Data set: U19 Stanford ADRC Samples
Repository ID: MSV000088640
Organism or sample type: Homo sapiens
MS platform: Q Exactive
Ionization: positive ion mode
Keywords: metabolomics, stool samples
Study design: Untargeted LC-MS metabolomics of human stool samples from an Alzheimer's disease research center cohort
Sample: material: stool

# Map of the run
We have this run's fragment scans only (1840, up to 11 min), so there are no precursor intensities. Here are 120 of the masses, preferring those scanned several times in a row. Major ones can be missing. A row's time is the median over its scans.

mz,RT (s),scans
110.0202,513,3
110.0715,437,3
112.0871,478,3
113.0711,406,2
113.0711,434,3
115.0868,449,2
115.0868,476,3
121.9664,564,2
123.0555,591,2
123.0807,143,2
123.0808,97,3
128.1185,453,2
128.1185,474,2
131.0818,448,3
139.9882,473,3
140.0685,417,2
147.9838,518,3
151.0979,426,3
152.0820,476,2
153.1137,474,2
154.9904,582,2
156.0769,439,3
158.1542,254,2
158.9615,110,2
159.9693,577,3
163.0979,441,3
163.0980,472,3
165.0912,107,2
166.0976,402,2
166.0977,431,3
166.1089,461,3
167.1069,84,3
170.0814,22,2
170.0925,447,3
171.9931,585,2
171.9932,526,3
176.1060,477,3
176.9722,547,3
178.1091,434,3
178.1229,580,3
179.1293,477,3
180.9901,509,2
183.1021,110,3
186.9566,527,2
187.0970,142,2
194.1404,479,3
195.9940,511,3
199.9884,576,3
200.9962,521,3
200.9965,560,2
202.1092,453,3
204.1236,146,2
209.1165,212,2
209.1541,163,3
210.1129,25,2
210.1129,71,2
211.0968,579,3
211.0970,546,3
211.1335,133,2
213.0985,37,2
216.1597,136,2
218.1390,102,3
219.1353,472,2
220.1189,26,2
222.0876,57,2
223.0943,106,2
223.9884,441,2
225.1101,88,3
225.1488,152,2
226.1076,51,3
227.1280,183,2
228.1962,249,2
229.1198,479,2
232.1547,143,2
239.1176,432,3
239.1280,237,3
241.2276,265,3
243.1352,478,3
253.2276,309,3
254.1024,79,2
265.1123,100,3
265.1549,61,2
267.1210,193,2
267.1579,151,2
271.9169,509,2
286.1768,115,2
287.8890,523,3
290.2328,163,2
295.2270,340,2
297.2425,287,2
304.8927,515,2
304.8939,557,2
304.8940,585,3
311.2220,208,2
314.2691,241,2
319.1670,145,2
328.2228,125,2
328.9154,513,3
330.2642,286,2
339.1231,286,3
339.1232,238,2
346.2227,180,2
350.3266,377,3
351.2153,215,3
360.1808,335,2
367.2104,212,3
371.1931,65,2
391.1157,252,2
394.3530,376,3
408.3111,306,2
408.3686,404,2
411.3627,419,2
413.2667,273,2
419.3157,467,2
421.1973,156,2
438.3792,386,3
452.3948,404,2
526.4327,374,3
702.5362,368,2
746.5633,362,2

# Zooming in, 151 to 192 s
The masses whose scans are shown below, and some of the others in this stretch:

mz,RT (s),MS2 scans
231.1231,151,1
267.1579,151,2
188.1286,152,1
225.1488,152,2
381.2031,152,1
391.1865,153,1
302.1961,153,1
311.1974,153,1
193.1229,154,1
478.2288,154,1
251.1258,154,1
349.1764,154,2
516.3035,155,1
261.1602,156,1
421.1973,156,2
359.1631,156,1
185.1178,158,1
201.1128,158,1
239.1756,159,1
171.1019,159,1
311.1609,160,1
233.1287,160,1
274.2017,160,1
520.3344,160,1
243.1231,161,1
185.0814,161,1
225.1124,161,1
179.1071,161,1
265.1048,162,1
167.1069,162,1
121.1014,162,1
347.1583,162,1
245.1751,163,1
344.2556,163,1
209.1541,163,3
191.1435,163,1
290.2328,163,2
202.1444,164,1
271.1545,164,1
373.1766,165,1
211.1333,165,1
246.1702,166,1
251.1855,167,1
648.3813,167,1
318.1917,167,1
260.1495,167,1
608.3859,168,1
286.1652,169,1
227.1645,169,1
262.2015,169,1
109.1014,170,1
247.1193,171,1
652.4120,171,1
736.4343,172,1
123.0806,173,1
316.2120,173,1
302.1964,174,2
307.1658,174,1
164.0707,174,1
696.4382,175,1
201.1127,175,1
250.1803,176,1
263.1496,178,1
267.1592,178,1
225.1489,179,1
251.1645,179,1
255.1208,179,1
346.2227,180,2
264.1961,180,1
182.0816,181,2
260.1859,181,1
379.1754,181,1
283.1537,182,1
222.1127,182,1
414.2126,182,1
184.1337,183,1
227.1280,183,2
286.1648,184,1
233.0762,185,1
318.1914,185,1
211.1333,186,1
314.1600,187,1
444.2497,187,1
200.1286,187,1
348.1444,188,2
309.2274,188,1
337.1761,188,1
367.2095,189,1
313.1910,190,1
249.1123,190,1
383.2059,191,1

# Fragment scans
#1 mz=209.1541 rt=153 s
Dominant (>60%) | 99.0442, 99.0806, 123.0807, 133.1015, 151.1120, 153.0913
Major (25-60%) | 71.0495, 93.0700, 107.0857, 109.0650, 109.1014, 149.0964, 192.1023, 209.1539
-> Ion formula C13H21O2+; adduct and structure open. (p = 1.00).
Annotated peaks: 71.0495 = C4H7O+ | 93.0700 = C7H9+ | 99.0442 = C5H7O2+ | 99.0806 = C6H11O+ | 107.0857 = C8H11+ | 109.0650 = C7H9O+ | 109.1014 = C8H13+ | 123.0807 = C8H11O+ loss of C5H10O | 133.1015 = C10H13+ loss of C3H8O2 | 149.0964 = C10H13O+ loss of C3H8O | 151.1120 = C10H15O+ loss of C3H6O | 153.0913 = C9H13O2+ loss of C4H8 | 209.1539 = C13H21O2+ precursor

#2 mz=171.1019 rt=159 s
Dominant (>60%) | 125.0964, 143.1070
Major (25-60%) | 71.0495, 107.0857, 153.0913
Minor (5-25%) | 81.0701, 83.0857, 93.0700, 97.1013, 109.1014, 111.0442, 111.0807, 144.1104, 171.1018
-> Ion formula C9H15O3+; adduct and structure open. (p = 1.00).
Annotated peaks: 71.0495 = C4H7O+ | 81.0701 = C6H9+ loss of C3H6O3 | 83.0857 = C6H11+ loss of C3H4O3 | 93.0700 = C7H9+ loss of C2H6O3 | 97.1013 = C7H13+ loss of C2H2O3 | 107.0857 = C8H11+ loss of CH2O2 + H2O | 109.1014 = C8H13+ loss of CH2O3 | 111.0442 = C6H7O2+ loss of C3H8O | 111.0807 = C7H11O+ loss of C2H4O2 | 125.0964 = C8H13O+ loss of CH2O2 | 143.1070 = C8H15O2+ loss of CO | 153.0913 = C9H13O2+ loss of H2O | 171.1018 = C9H15O3+ precursor

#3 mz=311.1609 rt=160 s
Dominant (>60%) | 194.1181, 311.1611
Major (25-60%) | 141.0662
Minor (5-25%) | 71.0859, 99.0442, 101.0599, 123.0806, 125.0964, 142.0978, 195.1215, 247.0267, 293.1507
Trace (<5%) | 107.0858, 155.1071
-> Tentative formulas, best first: C15H23N2O5+ 0.39. Precursor loses H2O to 293.1507. Small ions: 155.1071 C9H15O2+, 142.0978 C6H12N3O+, 141.0662 C6H9N2O2+, 125.0964 C8H13O+, 123.0806 C8H11O+, 107.0858 C8H11+, 101.0599 C5H9O2+, 99.0442 C5H7O2+, 71.0859 C5H11+.

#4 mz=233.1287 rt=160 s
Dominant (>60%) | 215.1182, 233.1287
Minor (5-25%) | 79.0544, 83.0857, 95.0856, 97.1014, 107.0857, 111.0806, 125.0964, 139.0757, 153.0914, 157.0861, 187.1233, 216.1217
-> Likely formula C13H16N2O2 ([M+H]+, ion C13H17N2O2+). (p = 0.85).
Ranked candidates for C13H16N2O2 [M+H]+: Pirmagrel, O=C(O)CCCCCc1cccc2cncn12: 0.44 | 4-(2-hydroxyethyl)-1,5-dimethyl-2-phenylpyrazol-3-one, Cc1c(CCO)c(=O)n(-c2ccccc2)n1C: 0.11 | not listed: 0.45
Annotated peaks: 79.0544 = C6H7+ | 83.0857 = C6H11+ | 95.0856 = C7H11+ | 97.1014 = C7H13+ | 107.0857 = C8H11+ | 111.0806 = C7H11O+ | 125.0964 = C8H13O+ | 139.0757 = C8H11O2+ loss of C5H6N2 | 153.0914 = C9H13O2+ loss of C4H4N2 | 187.1233 = C12H15N2+ loss of CH2O2 | 215.1182 = C13H15N2O+ loss of H2O | 233.1287 = C13H17N2O2+ precursor

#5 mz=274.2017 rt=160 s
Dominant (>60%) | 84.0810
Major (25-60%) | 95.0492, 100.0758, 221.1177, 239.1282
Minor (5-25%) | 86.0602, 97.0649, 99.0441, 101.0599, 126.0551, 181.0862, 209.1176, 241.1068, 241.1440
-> Likely formula C14H27NO4 ([M+H]+, ion C14H28NO4+). (p = 0.76).
Annotated peaks: 84.0810 = C5H10N+ | 86.0602 = C4H8NO+ | 95.0492 = C6H7O+ | 97.0649 = C6H9O+ | 99.0441 = C5H7O2+ | 100.0758 = C5H10NO+ | 101.0599 = C5H9O2+ | 126.0551 = C6H8NO2+

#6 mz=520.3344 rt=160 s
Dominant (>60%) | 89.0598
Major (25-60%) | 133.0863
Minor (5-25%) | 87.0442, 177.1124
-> undecaethylene glycol, C22H46O12, [M+NH4]+, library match (level 2). SMILES OCCOCCOCCOCCOCCOCCOCCOCCOCCOCCOCCO. (Organic oxygen compounds > Organooxygen compounds).
Annotated peaks: 87.0442 = C4H7O2+ | 89.0598 = C4H9O2+ (piece *CCOCCO) | 133.0863 = C6H13O3+ (piece *CCOCCOCCO) | 177.1124 = C8H17O4+ (piece *CCOCCOCCOCCO)

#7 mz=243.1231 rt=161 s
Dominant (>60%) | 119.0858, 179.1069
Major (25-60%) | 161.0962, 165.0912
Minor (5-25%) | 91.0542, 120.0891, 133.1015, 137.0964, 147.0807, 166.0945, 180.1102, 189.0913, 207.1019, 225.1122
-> Ion formula C12H19O5+; adduct and structure open. (p = 1.00).
Annotated peaks: 91.0542 = C7H7+ | 119.0858 = C9H11+ | 133.1015 = C10H13+ | 137.0964 = C9H13O+ | 147.0807 = C10H11O+ | 161.0962 = C11H13O+ | 165.0912 = C10H13O2+ loss of C2H6O3 | 179.1069 = C11H15O2+ loss of CH2O2 + H2O | 189.0913 = C12H13O2+ loss of 3 H2O | 207.1019 = C12H15O3+ loss of 2 H2O | 225.1122 = C12H17O4+ loss of H2O

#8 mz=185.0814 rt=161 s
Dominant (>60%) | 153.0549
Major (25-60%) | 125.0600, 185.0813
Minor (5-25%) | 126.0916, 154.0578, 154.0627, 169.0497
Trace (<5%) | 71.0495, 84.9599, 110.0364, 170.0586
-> Likely formula C9H12O4 ([M+H]+, ion C9H13O4+). (p = 0.99).
Ranked candidates for C9H12O4 [M+H]+: 2,4,5-trimethoxyphenol, COc1cc(OC)c(OC)cc1O: 0.20 | 3,4,5-Trimethoxyphenol, COc1cc(O)cc(OC)c1OC: 0.08 | not listed: 0.72
Annotated peaks: 71.0495 = C4H7O+ | 125.0600 = C7H9O2+ loss of C2H4O2 | 153.0549 = C8H9O3+ loss of CH4O | 154.0627 = C8H10O3+• | 169.0497 = C8H9O4+ loss of CH4 | 185.0813 = C9H13O4+ precursor

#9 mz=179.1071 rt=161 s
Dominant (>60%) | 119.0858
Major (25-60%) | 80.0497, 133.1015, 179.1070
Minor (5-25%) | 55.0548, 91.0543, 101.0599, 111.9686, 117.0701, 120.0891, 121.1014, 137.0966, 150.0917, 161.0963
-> Likely formula C11H14O2 ([M+H]+, ion C11H15O2+). (p = 0.78).
Annotated peaks: 55.0548 = C4H7+ | 91.0543 = C7H7+ loss of C4H8O2 | 101.0599 = C5H9O2+ loss of C6H6 | 117.0701 = C9H9+ loss of C2H6O2 | 119.0858 = C9H11+ loss of C2H4O2 | 121.1014 = C9H13+ loss of C2H2O2 | 133.1015 = C10H13+ loss of CH2O2 | 137.0966 = C9H13O+ loss of C2H2O | 161.0963 = C11H13O+ loss of H2O | 179.1070 = C11H15O2+ precursor

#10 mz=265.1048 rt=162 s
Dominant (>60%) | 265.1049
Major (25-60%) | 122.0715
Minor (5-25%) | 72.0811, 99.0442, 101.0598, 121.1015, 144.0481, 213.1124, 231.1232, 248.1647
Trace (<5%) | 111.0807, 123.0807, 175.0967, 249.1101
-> Ion formula probably C12H18NaO5+. A better scan would help confirm this.

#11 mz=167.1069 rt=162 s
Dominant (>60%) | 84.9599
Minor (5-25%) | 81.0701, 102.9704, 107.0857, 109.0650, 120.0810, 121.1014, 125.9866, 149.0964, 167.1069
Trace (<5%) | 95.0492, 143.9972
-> Likely formula C10H14O2 ([M+H]+, ion C10H15O2+). Much of the strong signal is not assigned to this ion.

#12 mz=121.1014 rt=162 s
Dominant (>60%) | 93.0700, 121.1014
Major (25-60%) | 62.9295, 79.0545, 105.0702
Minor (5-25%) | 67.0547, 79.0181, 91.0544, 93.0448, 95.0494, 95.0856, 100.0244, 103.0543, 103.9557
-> Ion formula C9H13+; adduct and structure open. A better scan would help confirm this. (p = 0.98).
Annotated peaks: 67.0547 = C5H7+ loss of C4H6 | 79.0545 = C6H7+ loss of C3H6 | 91.0544 = C7H7+ loss of C2H6 | 93.0700 = C7H9+ loss of C2H4 | 95.0856 = C7H11+ loss of C2H2 | 105.0702 = C8H9+ loss of CH4 | 121.1014 = C9H13+ precursor

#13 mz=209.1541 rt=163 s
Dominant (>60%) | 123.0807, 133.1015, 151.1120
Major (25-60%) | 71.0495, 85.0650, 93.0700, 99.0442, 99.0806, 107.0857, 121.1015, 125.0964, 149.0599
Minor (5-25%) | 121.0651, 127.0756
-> The ion is best explained as C13H21O2+.
Annotated peaks: 71.0495 = C4H7O+ | 85.0650 = C5H9O+ | 93.0700 = C7H9+ | 99.0442 = C5H7O2+ | 99.0806 = C6H11O+ | 107.0857 = C8H11+ | 121.0651 = C8H9O+ loss of C5H12O | 121.1015 = C9H13+ loss of C4H8O2 | 123.0807 = C8H11O+ loss of C5H10O | 125.0964 = C8H13O+ loss of C5H8O | 127.0756 = C7H11O2+ loss of C6H10 | 133.1015 = C10H13+ loss of C3H8O2 | 151.1120 = C10H15O+ loss of C3H6O

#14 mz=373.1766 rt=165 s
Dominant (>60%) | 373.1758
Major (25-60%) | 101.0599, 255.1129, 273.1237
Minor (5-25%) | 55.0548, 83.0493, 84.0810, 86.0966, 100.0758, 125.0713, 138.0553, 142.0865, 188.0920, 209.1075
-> Tentative formulas, best first: C20H25N2O5+ 0.55. Top candidate: [M+H]+ of C20H24N2O5. Assuming C20H25N2O5+: assigned ions: 273.1237 C15H17N2O3+, 255.1129 C15H15N2O2+, 209.1075 C14H13N2+, 188.0920 C8H14NO4+, 142.0865 C7H12NO2+, 138.0553 C7H8NO2+, 125.0713 C6H9N2O+, 101.0599 C5H9O2+, 100.0758 C5H10NO+, 86.0966 C5H12N+, 84.0810 C5H10N+, 83.0493 C5H7O+, 55.0548 C4H7+.

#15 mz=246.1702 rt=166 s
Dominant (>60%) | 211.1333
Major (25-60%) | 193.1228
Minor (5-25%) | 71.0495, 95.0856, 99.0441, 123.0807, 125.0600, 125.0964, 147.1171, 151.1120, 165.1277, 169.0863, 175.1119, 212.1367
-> Ion formula C12H24NO4+; adduct and structure open. (p = 1.00).
Annotated peaks: 71.0495 = C4H7O+ | 95.0856 = C7H11+ | 99.0441 = C5H7O2+ | 123.0807 = C8H11O+ | 125.0600 = C7H9O2+ | 125.0964 = C8H13O+ | 147.1171 = C11H15+ | 151.1120 = C10H15O+ | 165.1277 = C11H17O+ | 169.0863 = C9H13O3+ | 175.1119 = C12H15O+ | 193.1228 = C12H17O2+ loss of 2 H2O + NH3 | 211.1333 = C12H19O3+ loss of H2O + NH3

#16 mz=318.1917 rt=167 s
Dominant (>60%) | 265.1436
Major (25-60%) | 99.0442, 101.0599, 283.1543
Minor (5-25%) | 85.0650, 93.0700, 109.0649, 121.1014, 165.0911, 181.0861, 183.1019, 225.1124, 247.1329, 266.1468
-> Likely formula C15H24O6 ([M+NH4]+, ion C15H28NO6+). (p = 0.98).
Annotated peaks: 85.0650 = C5H9O+ | 93.0700 = C7H9+ | 99.0442 = C5H7O2+ | 101.0599 = C5H9O2+ | 109.0649 = C7H9O+ | 121.1014 = C9H13+ | 165.0911 = C10H13O2+ | 183.1019 = C10H15O3+ | 225.1124 = C12H17O4+ | 247.1329 = C15H19O3+ | 265.1436 = C15H21O4+ loss of 2 H2O + NH3 | 283.1543 = C15H23O5+ loss of H2O + NH3

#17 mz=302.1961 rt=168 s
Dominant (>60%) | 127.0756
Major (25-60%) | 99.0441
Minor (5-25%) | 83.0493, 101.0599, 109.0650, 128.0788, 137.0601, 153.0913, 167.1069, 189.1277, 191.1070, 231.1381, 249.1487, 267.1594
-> Likely formula C15H24O5 ([M+NH4]+, ion C15H28NO5+). (p = 0.98).
Ranked candidates for C15H24O5 [M+NH4]+: 14-hydroxypentadecane-2,5,8,11-tetrone, CC(=O)CCC(=O)CCC(=O)CCC(=O)CCC(C)O: 0.15 | not listed: 0.85
Annotated peaks: 83.0493 = C5H7O+ | 99.0441 = C5H7O2+ | 101.0599 = C5H9O2+ | 109.0650 = C7H9O+ | 127.0756 = C7H11O2+ | 137.0601 = C8H9O2+ | 153.0913 = C9H13O2+ | 167.1069 = C10H15O2+ | 189.1277 = C13H17O+ | 191.1070 = C12H15O2+ | 231.1381 = C15H19O2+ | 249.1487 = C15H21O3+ loss of 2 H2O + NH3 | 267.1594 = C15H23O4+ loss of H2O + NH3

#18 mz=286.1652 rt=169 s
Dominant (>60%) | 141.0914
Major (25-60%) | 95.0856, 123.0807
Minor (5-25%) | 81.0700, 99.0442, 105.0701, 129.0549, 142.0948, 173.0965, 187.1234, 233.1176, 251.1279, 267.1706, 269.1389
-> Likely formula C14H20O5 ([M+NH4]+, ion C14H24NO5+). (p = 0.98).
Ranked candidates for C14H20O5 [M+NH4]+: CC1(C2CCC(C3(C)CCC(=O)O3)O2)CCC(=O)O1: 0.10 | not listed: 0.90
Annotated peaks: 81.0700 = C6H9+ | 95.0856 = C7H11+ | 99.0442 = C5H7O2+ | 105.0701 = C8H9+ | 123.0807 = C8H11O+ | 129.0549 = C6H9O3+ | 141.0914 = C8H13O2+ | 173.0965 = C12H13O+ | 233.1176 = C14H17O3+ loss of 2 H2O + NH3 | 251.1279 = C14H19O4+ loss of H2O + NH3 | 269.1389 = C14H21O5+ loss of NH3

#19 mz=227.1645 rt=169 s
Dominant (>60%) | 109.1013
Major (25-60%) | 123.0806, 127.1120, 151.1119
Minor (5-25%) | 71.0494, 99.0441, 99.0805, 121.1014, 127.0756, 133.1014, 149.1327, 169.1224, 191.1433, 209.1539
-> Ion formula C13H23O3+; adduct and structure open. (p = 1.00).
Annotated peaks: 71.0494 = C4H7O+ | 99.0441 = C5H7O2+ | 99.0805 = C6H11O+ | 109.1013 = C8H13+ | 121.1014 = C9H13+ | 123.0806 = C8H11O+ | 127.0756 = C7H11O2+ | 127.1120 = C8H15O+ | 133.1014 = C10H13+ | 149.1327 = C11H17+ loss of C2H6O3 | 151.1119 = C10H15O+ loss of C3H8O2 | 169.1224 = C10H17O2+ loss of C3H6O | 191.1433 = C13H19O+ loss of 2 H2O | 209.1539 = C13H21O2+ loss of H2O

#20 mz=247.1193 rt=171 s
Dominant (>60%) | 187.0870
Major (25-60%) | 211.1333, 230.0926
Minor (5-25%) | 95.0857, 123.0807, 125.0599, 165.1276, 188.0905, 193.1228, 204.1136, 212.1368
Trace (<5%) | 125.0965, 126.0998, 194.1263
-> Likely formula C12H14N4O2 ([M+H]+, ion C12H15N4O2+). (p = 0.81).
Ranked candidates: 2-amino-N-carbamoyl-3-(1H-indol-3-yl)propanamide, NC(=O)NC(=O)C(N)Cc1c[nH]c2ccccc12 as [M+H]+: 0.14 | 2-imino-5-(1H-indol-3-ylmethyl)-5H-1,3-oxazol-4-ol, N=C1N=C(O)C(Cc2c[nH]c3ccccc23)O1 as [M+NH4]+: 0.09 | not listed: 0.77
Annotated peaks: 95.0857 = C7H11+ | 123.0807 = C8H11O+ | 125.0599 = C7H9O2+ | 125.0965 = C8H13O+ | 187.0870 = C11H11N2O+ loss of CH4N2O | 204.1136 = C11H14N3O+ loss of HNCO | 230.0926 = C12H12N3O2+ loss of NH3

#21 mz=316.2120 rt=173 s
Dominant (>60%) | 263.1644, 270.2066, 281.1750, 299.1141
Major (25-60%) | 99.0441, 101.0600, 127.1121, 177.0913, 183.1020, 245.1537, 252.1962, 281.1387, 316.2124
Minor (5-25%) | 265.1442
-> Ion formula C16H30NO5+; adduct and structure open. (p = 0.99).
Annotated peaks: 99.0441 = C5H7O2+ | 101.0600 = C5H9O2+ | 127.1121 = C8H15O+ | 183.1020 = C10H15O3+ | 245.1537 = C16H21O2+ | 252.1962 = C15H26NO2+ loss of CH2O2 + H2O | 263.1644 = C16H23O3+ loss of 2 H2O + NH3 | 270.2066 = C15H28NO3+ loss of CH2O2 | 281.1750 = C16H25O4+ loss of H2O + NH3 | 316.2124 = C16H30NO5+ precursor

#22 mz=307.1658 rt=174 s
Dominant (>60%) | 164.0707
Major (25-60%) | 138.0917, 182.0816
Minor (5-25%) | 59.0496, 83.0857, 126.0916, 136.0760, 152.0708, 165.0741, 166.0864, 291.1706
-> Ion formula C16H23N2O4+; adduct and structure open. (p = 0.99).
Annotated peaks: 59.0496 = C3H7O+ | 83.0857 = C6H11+ | 126.0916 = C7H12NO+ | 136.0760 = C8H10NO+ | 138.0917 = C8H12NO+ | 152.0708 = C8H10NO2+ | 164.0707 = C9H10NO2+ | 166.0864 = C9H12NO2+ | 182.0816 = C9H12NO3+

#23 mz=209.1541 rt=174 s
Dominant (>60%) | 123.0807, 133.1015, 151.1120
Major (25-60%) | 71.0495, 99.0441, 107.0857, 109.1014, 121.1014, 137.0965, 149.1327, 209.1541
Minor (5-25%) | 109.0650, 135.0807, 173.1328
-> Ion formula C13H21O2+; adduct and structure open. (p = 1.00).
Annotated peaks: 71.0495 = C4H7O+ | 99.0441 = C5H7O2+ | 107.0857 = C8H11+ | 109.0650 = C7H9O+ | 109.1014 = C8H13+ | 121.1014 = C9H13+ loss of C4H8O2 | 123.0807 = C8H11O+ loss of C5H10O | 133.1015 = C10H13+ loss of C3H8O2 | 135.0807 = C9H11O+ loss of C4H10O | 137.0965 = C9H13O+ loss of C4H8O | 149.1327 = C11H17+ loss of C2H4O2 | 151.1120 = C10H15O+ loss of C3H6O | 173.1328 = C13H17+ loss of 2 H2O | 209.1541 = C13H21O2+ precursor

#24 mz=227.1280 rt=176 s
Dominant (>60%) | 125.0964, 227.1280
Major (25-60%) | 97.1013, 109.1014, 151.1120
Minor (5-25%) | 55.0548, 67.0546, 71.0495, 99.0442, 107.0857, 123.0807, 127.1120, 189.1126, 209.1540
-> Ion formula C12H19O4+; adduct and structure open. (p = 1.00).
Annotated peaks: 55.0548 = C4H7+ | 67.0546 = C5H7+ | 71.0495 = C4H7O+ | 97.1013 = C7H13+ | 99.0442 = C5H7O2+ | 107.0857 = C8H11+ | 109.1014 = C8H13+ | 123.0807 = C8H11O+ | 125.0964 = C8H13O+ | 127.1120 = C8H15O+ | 151.1120 = C10H15O+ loss of C2H4O3 | 189.1126 = C9H17O4+ loss of C3H2 | 227.1280 = C12H19O4+ precursor

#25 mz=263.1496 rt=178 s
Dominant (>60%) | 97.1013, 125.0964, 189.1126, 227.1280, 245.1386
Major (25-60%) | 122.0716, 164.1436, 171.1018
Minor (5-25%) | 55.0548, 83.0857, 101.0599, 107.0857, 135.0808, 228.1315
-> Level 3: C12H22O6 | [M+H]+ | MG 9:1;O2 or isomer. Only the carbons, unsaturation and extra oxygens of the chain are known. Class: monoacylglycerol.
Annotated peaks: 55.0548 = C4H7+ | 83.0857 = C6H11+ | 97.1013 = C7H13+ | 107.0857 = C8H11+ | 125.0964 = C8H13O+ | 135.0808 = C9H11O+ | 171.1018 = C9H15O3+ loss of C3H8O3 | 189.1126 = C9H17O4+ loss of C3H6O2 | 227.1280 = C12H19O4+ loss of 2 H2O | 245.1386 = C12H21O5+ loss of H2O

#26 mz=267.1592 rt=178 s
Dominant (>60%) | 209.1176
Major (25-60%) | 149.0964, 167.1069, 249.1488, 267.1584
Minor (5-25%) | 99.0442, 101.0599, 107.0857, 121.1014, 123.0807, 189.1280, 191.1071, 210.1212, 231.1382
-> Elutes with scan 17, and together they fit one molecule, C15H24O5, as [M+NH4]+ there and [M+H-H2O]+ here. The ion is then C15H23O4+.
Annotated peaks: 99.0442 = C5H7O2+ | 101.0599 = C5H9O2+ | 107.0857 = C8H11+ | 121.1014 = C9H13+ | 123.0807 = C8H11O+ | 149.0964 = C10H13O+ | 167.1069 = C10H15O2+ | 189.1280 = C13H17O+ loss of C2H6O3 | 191.1071 = C12H15O2+ loss of C3H8O2 | 209.1176 = C12H17O3+ loss of C3H6O | 231.1382 = C15H19O2+ loss of 2 H2O | 249.1488 = C15H21O3+ loss of H2O | 267.1584 = C15H23O4+ precursor

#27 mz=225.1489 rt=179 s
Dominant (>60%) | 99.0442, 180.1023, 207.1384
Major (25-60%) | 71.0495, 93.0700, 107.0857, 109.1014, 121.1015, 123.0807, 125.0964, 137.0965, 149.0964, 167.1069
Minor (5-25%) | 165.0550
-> Likely formula C13H20O3 ([M+H]+, ion C13H21O3+). (p = 0.93).
Annotated peaks: 71.0495 = C4H7O+ | 93.0700 = C7H9+ | 99.0442 = C5H7O2+ | 107.0857 = C8H11+ | 109.1014 = C8H13+ | 121.1015 = C9H13+ | 123.0807 = C8H11O+ | 125.0964 = C8H13O+ | 137.0965 = C9H13O+ loss of C4H8O2 | 149.0964 = C10H13O+ loss of C3H8O2 | 167.1069 = C10H15O2+ loss of C3H6O | 207.1384 = C13H19O2+ loss of H2O

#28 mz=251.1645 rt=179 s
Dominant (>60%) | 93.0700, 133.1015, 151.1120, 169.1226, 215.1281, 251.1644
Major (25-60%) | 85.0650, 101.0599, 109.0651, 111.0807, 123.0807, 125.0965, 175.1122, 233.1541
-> Ion formula C15H23O3+; adduct and structure open. (p = 1.00).
Annotated peaks: 85.0650 = C5H9O+ | 93.0700 = C7H9+ | 101.0599 = C5H9O2+ | 109.0651 = C7H9O+ | 111.0807 = C7H11O+ | 123.0807 = C8H11O+ | 125.0965 = C8H13O+ | 133.1015 = C10H13+ | 151.1120 = C10H15O+ | 169.1226 = C10H17O2+ loss of C5H6O | 175.1122 = C12H15O+ loss of C3H8O2 | 233.1541 = C15H21O2+ loss of H2O | 251.1644 = C15H23O3+ precursor

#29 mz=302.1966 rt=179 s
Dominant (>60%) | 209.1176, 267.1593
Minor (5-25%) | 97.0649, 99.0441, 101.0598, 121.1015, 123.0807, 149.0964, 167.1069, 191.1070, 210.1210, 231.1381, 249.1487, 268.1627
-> Likely formula C15H24O5 ([M+NH4]+, ion C15H28NO5+). (p = 0.98).
Annotated peaks: 97.0649 = C6H9O+ | 99.0441 = C5H7O2+ | 101.0598 = C5H9O2+ | 121.1015 = C9H13+ | 123.0807 = C8H11O+ | 149.0964 = C10H13O+ | 167.1069 = C10H15O2+ | 191.1070 = C12H15O2+ | 209.1176 = C12H17O3+ | 231.1381 = C15H19O2+ | 249.1487 = C15H21O3+ loss of 2 H2O + NH3 | 267.1593 = C15H23O4+ loss of H2O + NH3

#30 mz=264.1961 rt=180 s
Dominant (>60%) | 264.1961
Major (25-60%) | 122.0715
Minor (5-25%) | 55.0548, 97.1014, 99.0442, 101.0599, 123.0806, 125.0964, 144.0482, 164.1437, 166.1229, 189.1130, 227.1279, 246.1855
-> Ion formula probably C16H26NO2+. (p = 0.87).
Annotated peaks: 55.0548 = C4H7+ | 97.1014 = C7H13+ | 99.0442 = C5H7O2+ | 101.0599 = C5H9O2+ | 123.0806 = C8H11O+ | 125.0964 = C8H13O+ | 164.1437 = C11H18N+ | 166.1229 = C10H16NO+ loss of C6H10O | 246.1855 = C16H24NO+ loss of H2O | 264.1961 = C16H26NO2+ precursor

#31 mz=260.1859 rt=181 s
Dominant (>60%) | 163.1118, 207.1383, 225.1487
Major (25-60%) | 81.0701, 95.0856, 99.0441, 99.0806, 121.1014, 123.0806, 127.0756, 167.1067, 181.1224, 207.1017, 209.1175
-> Likely formula C13H22O4 ([M+NH4]+, ion C13H26NO4+). (p = 0.99).
Annotated peaks: 81.0701 = C6H9+ | 95.0856 = C7H11+ | 99.0441 = C5H7O2+ | 99.0806 = C6H11O+ | 121.1014 = C9H13+ | 123.0806 = C8H11O+ | 127.0756 = C7H11O2+ | 163.1118 = C11H15O+ | 167.1067 = C10H15O2+ | 181.1224 = C11H17O2+ | 207.1383 = C13H19O2+ loss of 2 H2O + NH3 | 225.1487 = C13H21O3+ loss of H2O + NH3

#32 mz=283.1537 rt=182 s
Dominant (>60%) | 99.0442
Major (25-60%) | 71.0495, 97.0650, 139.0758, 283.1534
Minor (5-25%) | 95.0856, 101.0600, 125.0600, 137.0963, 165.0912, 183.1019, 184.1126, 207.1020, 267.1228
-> Ion formula probably C15H23O5+. May be an in-source fragment. (p = 0.64).
Annotated peaks: 71.0495 = C4H7O+ | 95.0856 = C7H11+ | 97.0650 = C6H9O+ | 99.0442 = C5H7O2+ | 101.0600 = C5H9O2+ | 125.0600 = C7H9O2+ | 137.0963 = C9H13O+ | 139.0758 = C8H11O2+ | 165.0912 = C10H13O2+ | 183.1019 = C10H15O3+ | 207.1020 = C12H15O3+ loss of C3H8O2 | 267.1228 = C14H19O5+ loss of CH4 | 283.1534 = C15H23O5+ precursor

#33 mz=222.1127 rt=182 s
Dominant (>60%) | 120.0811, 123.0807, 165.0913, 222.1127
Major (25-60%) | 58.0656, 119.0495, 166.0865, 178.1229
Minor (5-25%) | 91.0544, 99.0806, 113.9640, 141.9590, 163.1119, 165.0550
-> Ion formula C12H16NO3+; adduct and structure open. (p = 1.00).
Annotated peaks: 58.0656 = C3H8N+ | 91.0544 = C7H7+ | 99.0806 = C6H11O+ | 119.0495 = C8H7O+ | 120.0811 = C8H10N+ | 123.0807 = C8H11O+ loss of C4H5NO2 | 163.1119 = C11H15O+ loss of CHNO2 | 165.0550 = C9H9O3+ loss of C3H7N | 165.0913 = C10H13O2+ loss of C2H3NO | 166.0865 = C9H12NO2+ loss of C3H4O | 178.1229 = C11H16NO+ loss of CO2 | 222.1127 = C12H16NO3+ precursor

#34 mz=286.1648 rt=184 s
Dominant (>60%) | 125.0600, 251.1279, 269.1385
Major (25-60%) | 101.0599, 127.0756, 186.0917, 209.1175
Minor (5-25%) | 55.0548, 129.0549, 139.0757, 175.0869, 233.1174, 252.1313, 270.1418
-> Ion formula C14H24NO5+; adduct and structure open. (p = 1.00).
Annotated peaks: 55.0548 = C4H7+ | 101.0599 = C5H9O2+ | 125.0600 = C7H9O2+ | 127.0756 = C7H11O2+ | 129.0549 = C6H9O3+ | 139.0757 = C8H11O2+ | 186.0917 = C12H12NO+ | 209.1175 = C12H17O3+ loss of C2H7NO2 | 233.1174 = C14H17O3+ loss of 2 H2O + NH3 | 251.1279 = C14H19O4+ loss of H2O + NH3 | 269.1385 = C14H21O5+ loss of NH3

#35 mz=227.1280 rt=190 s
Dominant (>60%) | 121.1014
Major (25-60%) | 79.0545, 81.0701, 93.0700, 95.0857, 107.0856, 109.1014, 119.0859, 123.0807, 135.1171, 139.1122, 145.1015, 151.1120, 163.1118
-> Ion formula C12H19O4+; adduct and structure open. (p = 1.00).
Annotated peaks: 79.0545 = C6H7+ | 81.0701 = C6H9+ | 93.0700 = C7H9+ | 95.0857 = C7H11+ | 107.0856 = C8H11+ | 109.1014 = C8H13+ | 119.0859 = C9H11+ | 121.1014 = C9H13+ | 123.0807 = C8H11O+ | 135.1171 = C10H15+ loss of C2H4O4 | 139.1122 = C9H15O+ loss of C3H4O3 | 145.1015 = C11H13+ | 151.1120 = C10H15O+ loss of C2H4O3 | 163.1118 = C11H15O+ loss of CH2O2 + H2O

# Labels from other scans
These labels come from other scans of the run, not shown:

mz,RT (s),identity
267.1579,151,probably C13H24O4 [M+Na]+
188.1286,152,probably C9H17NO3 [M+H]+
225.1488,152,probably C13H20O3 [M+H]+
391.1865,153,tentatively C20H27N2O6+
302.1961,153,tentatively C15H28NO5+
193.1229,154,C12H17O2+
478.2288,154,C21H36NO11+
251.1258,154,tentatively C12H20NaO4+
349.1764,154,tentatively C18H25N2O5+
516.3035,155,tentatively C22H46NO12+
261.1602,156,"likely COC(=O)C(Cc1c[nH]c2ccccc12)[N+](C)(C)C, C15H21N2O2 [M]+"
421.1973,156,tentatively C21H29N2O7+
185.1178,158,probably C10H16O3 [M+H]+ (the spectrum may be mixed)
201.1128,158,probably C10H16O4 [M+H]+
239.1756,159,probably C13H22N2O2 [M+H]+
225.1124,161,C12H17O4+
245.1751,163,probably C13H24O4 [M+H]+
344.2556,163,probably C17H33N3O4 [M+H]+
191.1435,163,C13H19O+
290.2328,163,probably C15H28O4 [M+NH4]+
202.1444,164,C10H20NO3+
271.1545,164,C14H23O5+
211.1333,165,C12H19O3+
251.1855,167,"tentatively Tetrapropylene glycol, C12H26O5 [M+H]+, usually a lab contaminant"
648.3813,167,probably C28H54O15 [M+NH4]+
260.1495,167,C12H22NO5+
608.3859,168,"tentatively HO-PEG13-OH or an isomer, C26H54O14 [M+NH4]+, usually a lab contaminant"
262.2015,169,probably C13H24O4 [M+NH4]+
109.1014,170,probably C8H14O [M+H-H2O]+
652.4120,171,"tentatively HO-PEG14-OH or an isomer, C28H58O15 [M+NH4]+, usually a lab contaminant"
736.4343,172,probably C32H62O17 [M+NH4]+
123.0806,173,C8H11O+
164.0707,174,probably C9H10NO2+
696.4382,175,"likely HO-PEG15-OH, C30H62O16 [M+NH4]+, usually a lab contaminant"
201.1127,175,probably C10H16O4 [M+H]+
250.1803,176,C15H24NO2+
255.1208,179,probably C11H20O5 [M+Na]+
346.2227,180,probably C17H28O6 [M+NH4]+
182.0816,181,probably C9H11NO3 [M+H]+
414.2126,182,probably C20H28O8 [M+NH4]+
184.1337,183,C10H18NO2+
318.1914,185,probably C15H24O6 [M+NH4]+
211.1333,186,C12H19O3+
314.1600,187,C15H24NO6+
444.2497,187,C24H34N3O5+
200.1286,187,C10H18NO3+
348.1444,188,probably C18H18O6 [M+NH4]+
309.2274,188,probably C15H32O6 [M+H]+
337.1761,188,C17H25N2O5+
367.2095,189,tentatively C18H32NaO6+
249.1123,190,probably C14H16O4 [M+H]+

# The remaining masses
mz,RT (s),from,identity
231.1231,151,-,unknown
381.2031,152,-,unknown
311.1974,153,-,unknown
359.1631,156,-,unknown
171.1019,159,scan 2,C9H15O3+
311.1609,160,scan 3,unknown
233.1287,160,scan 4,probably C13H16N2O2 [M+H]+
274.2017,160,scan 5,probably C14H27NO4 [M+H]+
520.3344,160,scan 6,"putatively undecaethylene glycol, C22H46O12 [M+NH4]+, usually a lab contaminant"
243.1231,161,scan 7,C12H19O5+
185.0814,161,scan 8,probably C9H12O4 [M+H]+
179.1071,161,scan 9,probably C11H14O2 [M+H]+
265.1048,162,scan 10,tentatively C12H18NaO5+
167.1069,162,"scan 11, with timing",probably [M+H-H2O]+ of the molecule that gives 185.1178 (C10H16O3)
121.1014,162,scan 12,probably C9H13+
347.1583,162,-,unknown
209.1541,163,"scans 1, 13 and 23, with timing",probably [M+H-2H2O]+ of the molecule that gives 245.1751 (C13H24O4)
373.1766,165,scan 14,unknown
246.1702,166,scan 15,C12H24NO4+
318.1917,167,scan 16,probably C15H24O6 [M+NH4]+
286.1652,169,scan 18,probably C14H20O5 [M+NH4]+
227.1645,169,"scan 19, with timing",probably [M+H-H2O]+ of the molecule that gives 262.2015 (C13H24O4)
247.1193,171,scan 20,probably C12H14N4O2 [M+H]+
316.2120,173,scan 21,C16H30NO5+
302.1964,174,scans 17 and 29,probably C15H24O5 [M+NH4]+
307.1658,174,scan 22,C16H23N2O4+
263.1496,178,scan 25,"tentatively MG 9:1;O2 or an isomer, C12H22O6 [M+H]+"
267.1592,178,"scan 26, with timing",probably [M+H-H2O]+ of the molecule that gives 302.1964 (C15H24O5)
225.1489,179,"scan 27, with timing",probably [M+H-H2O]+ of the molecule that gives 260.1859 (C13H22O4)
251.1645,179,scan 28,C15H23O3+
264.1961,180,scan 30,tentatively C16H26NO2+
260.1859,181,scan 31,probably C13H22O4 [M+NH4]+
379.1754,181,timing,probably [M+H-H2O]+ of the molecule that gives 414.2126 (C20H28O8)
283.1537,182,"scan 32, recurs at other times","tentatively C15H23O5+ (perhaps background, or a peak's tail)"
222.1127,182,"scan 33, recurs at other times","C12H16NO3+ (perhaps background, or a peak's tail)"
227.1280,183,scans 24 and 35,C12H19O4+
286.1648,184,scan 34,C14H24NO5+
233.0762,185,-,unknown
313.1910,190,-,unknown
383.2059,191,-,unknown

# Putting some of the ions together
- At 158 s, 2 masses probably come from one molecule, C10H16O3: 185.1178 [M+H]+ and 167.1069 [M+H-H2O]+.
- At 163 s, 2 masses probably come from one molecule, C13H24O4: 245.1751 [M+H]+ and 209.1541 [M+H-2H2O]+.
- At 169 s, 2 masses probably come from one molecule, C13H24O4: 262.2015 [M+NH4]+ and 227.1645 [M+H-H2O]+.
- At 174 s, 2 masses probably come from one molecule, C15H24O5: 302.1964 [M+NH4]+ and 267.1592 [M+H-H2O]+.
- At 181 s, 2 masses probably come from one molecule, C13H22O4: 260.1859 [M+NH4]+ and 225.1489 [M+H-H2O]+.
- At 182 s, 2 masses probably come from one molecule, C20H28O8: 414.2126 [M+NH4]+ and 379.1754 [M+H-H2O]+.